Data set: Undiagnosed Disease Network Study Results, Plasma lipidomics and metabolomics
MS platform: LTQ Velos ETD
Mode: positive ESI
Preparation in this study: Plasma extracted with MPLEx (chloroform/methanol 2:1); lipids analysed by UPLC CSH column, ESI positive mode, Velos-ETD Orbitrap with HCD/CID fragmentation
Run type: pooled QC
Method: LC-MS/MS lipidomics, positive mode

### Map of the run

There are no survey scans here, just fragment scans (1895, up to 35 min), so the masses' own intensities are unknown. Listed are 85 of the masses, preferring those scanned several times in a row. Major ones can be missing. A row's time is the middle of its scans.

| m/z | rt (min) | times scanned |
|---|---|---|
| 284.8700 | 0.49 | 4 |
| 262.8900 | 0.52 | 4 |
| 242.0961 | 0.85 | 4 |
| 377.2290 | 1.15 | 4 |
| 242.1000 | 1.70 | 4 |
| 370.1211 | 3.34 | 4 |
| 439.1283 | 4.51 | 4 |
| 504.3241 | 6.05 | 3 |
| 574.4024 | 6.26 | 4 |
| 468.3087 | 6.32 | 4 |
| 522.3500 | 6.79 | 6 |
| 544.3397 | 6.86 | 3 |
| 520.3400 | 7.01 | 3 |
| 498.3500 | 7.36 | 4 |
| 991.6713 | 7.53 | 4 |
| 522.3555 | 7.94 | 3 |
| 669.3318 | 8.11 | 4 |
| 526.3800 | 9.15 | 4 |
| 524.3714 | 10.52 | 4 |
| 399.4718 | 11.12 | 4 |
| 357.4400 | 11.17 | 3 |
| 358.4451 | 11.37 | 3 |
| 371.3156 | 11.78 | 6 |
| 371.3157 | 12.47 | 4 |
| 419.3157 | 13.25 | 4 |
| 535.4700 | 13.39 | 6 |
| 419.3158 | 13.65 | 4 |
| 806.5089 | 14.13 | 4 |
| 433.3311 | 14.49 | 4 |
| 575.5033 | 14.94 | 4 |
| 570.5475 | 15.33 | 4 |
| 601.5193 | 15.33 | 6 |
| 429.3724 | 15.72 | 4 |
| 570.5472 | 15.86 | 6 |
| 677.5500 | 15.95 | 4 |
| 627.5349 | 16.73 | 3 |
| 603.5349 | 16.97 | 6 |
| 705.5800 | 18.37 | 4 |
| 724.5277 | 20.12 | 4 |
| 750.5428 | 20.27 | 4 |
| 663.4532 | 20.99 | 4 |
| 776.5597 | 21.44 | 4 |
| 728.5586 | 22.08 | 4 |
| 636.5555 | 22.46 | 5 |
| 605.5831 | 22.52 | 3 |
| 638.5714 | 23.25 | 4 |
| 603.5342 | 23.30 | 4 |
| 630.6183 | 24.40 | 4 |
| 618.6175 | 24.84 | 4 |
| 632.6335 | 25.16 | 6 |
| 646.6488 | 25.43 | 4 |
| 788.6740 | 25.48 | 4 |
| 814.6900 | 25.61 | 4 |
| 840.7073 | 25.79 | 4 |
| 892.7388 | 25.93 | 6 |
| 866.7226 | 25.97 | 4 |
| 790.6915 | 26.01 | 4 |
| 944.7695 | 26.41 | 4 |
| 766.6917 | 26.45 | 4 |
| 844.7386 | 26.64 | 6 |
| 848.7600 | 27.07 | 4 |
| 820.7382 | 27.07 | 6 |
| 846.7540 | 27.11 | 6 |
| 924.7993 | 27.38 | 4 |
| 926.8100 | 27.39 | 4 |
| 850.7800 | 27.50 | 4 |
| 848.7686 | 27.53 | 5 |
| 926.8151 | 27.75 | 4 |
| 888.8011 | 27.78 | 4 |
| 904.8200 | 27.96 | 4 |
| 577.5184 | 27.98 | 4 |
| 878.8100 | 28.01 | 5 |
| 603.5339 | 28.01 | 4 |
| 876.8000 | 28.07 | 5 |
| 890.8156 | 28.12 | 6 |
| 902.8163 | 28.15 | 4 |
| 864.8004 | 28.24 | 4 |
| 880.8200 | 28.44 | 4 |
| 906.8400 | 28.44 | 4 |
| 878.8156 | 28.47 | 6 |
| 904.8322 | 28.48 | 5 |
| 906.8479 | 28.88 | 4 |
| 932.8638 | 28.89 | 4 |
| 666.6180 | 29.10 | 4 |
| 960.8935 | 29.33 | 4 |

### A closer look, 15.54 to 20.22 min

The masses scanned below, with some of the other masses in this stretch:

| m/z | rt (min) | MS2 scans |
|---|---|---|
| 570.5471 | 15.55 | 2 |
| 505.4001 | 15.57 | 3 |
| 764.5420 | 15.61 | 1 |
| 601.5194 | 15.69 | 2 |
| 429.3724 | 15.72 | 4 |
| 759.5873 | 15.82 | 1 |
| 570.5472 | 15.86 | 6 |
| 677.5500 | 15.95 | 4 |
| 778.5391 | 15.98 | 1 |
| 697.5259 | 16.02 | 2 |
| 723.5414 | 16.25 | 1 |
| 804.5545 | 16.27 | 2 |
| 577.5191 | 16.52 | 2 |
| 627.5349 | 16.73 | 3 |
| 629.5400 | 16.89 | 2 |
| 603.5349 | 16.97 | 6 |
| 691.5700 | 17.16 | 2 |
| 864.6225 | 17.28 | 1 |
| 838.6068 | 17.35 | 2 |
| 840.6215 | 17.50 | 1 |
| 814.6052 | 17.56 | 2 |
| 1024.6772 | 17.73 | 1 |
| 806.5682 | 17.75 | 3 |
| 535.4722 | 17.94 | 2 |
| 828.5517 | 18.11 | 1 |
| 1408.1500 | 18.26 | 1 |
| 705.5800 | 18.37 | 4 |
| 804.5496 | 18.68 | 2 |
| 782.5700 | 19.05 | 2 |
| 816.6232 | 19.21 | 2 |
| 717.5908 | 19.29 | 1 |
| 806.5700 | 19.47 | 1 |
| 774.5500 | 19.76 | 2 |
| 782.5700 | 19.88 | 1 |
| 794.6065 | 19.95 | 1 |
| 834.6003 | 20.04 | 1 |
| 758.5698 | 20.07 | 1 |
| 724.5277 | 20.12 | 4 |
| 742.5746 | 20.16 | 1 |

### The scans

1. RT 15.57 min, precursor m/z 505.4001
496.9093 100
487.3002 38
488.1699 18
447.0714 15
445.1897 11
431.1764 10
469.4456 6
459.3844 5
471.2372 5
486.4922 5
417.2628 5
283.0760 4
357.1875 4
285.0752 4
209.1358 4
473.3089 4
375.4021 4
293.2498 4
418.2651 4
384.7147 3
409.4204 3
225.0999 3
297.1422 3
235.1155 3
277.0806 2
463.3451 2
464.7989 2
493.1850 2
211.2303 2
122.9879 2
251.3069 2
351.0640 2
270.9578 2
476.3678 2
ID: Tentative composition C30H53N2O4+. This scan alone may not settle the call. Much of the strong signal is not assigned to this ion.

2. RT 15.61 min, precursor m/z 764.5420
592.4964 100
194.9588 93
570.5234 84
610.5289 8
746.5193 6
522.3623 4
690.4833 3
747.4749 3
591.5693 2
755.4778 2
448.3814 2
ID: Tentative composition C40H79NO10P+. This scan alone may not settle the call.
Annotated peaks: m/z 592.4964 C36H66NO5+ | m/z 570.5234 C38H68NO2+

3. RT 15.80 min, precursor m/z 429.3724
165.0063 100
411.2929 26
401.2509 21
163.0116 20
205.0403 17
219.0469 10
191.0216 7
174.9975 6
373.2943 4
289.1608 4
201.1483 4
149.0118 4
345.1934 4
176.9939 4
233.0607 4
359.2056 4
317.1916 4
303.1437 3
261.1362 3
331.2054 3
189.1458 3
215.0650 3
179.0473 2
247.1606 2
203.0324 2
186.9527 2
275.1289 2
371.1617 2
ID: Ion formula C29H49O2+; adduct and structure open. This scan alone may not settle the call. Much of the strong signal is not assigned to this ion.

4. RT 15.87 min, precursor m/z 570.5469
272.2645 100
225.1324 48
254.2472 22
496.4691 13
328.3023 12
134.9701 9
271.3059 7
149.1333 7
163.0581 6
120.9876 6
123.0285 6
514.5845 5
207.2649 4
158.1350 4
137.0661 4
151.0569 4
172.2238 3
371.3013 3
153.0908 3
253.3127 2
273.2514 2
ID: Tentative composition C35H72NO4+. Much of the strong signal is not assigned to this ion.

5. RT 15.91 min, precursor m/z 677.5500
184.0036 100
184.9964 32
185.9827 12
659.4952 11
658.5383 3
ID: Likely inorganic or metal-containing ion. This scan alone may not settle the call.

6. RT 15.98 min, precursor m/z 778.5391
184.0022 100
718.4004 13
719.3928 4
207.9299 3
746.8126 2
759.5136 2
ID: A weak lead: PC 36:6, C44H76NO8P, [M+H]+. This scan alone may not settle the call.

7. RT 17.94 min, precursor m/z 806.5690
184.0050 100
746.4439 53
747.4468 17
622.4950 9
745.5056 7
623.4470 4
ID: Tentative composition C46H81NO8P+. Much of the strong signal is not assigned to this ion.

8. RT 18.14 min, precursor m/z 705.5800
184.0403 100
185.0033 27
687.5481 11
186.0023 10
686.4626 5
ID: Tentative composition C40H82O7P+. This scan alone may not settle the call. Much of the strong signal is not assigned to this ion.

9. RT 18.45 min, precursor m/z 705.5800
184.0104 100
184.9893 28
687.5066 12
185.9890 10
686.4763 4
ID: Tentative composition C40H82O7P+. This scan alone may not settle the call. Much of the strong signal is not assigned to this ion.

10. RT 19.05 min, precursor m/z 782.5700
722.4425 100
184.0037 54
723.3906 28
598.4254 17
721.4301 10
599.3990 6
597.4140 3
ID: Tentative composition C44H81NO8P+. This scan alone may not settle the call. Much of the strong signal is not assigned to this ion.

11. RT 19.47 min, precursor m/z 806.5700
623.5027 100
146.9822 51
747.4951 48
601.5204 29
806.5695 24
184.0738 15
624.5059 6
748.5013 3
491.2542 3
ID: Likely the lipid PC 36:3 (C44H82NO8P, [M+Na]+).
Annotated peaks: m/z 806.5695 C44H82NNaO8P+ (precursor) | m/z 747.4951 C41H73NaO8P+ | m/z 601.5204 C39H69O4+ | m/z 146.9822 C2H5NaO4P+

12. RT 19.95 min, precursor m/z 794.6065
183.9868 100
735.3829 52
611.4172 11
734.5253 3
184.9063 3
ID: Ion formula C46H85NO7P+; adduct and structure open. This scan alone may not settle the call.

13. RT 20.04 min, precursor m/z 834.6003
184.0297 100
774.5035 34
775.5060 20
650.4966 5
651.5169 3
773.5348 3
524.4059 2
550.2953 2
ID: Tentative composition C48H85NO8P+.

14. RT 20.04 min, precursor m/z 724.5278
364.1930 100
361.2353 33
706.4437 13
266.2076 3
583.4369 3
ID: Ion formula C41H75NO7P+; adduct and structure open. This scan alone may not settle the call.

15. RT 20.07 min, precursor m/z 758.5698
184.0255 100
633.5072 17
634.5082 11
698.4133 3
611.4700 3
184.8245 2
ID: Tentative composition C42H81NO8P+. This scan alone may not settle the call.

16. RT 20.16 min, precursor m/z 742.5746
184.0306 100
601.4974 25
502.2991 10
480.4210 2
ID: A weak lead: PC O-34:3, C42H80NO7P, [M+H]+.
Annotated peaks: m/z 601.4974 C35H70O5P+

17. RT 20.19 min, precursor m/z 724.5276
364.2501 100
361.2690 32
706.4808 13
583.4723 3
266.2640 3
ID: Ion formula C41H75NO7P+; adduct and structure open. Likely class: Glycerophospholipids. This scan alone may not settle the call.
Annotated peaks: m/z 364.2501 C21H34NO4+

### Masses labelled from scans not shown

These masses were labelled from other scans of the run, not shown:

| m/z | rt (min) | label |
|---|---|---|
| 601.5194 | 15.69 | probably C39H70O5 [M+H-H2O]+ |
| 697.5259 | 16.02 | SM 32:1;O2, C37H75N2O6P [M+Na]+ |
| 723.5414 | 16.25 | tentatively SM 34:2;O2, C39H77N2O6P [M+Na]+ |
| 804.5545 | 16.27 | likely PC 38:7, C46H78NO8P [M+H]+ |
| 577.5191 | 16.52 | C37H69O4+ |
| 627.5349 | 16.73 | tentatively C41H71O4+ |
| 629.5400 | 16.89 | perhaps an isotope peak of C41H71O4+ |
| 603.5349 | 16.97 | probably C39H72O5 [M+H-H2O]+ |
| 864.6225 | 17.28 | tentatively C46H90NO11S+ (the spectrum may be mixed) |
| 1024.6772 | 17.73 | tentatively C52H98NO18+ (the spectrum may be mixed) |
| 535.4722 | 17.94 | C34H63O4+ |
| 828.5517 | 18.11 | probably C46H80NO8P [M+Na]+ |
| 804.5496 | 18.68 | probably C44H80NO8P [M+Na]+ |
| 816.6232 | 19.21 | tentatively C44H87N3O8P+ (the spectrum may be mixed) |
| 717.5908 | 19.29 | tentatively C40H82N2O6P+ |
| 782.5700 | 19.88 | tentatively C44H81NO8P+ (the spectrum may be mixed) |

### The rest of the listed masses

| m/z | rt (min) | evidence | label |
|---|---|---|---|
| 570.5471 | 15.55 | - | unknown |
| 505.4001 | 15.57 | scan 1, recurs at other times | tentatively C30H53N2O4+ (the spectrum may be mixed) (perhaps background, or a peak's tail) |
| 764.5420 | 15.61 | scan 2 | tentatively C40H79NO10P+ |
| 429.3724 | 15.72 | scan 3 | probably C29H49O2+ (the spectrum may be mixed) |
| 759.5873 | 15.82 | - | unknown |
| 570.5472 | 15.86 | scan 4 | tentatively C35H72NO4+ (the spectrum may be mixed) |
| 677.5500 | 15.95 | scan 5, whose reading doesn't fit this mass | unknown |
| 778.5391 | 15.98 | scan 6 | tentatively PC 36:6, C44H76NO8P [M+H]+ |
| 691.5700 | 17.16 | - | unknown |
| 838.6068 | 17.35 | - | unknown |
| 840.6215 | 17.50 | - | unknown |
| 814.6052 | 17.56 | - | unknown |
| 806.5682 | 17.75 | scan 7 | tentatively C46H81NO8P+ (the spectrum may be mixed) |
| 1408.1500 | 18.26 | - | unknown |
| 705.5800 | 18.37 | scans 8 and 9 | tentatively C40H82O7P+ (the spectrum may be mixed) |
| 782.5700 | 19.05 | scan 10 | tentatively C44H81NO8P+ (the spectrum may be mixed) |
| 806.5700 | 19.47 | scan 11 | likely PC 36:3, C44H82NO8P [M+Na]+ |
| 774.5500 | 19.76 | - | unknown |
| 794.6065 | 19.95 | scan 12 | probably C46H85NO7P+ |
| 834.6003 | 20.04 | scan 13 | tentatively C48H85NO8P+ |
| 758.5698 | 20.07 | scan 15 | tentatively C42H81NO8P+ |
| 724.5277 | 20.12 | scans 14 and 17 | probably C41H75NO7P+ |
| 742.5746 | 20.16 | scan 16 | tentatively PC O-34:3, C42H80NO7P [M+H]+ |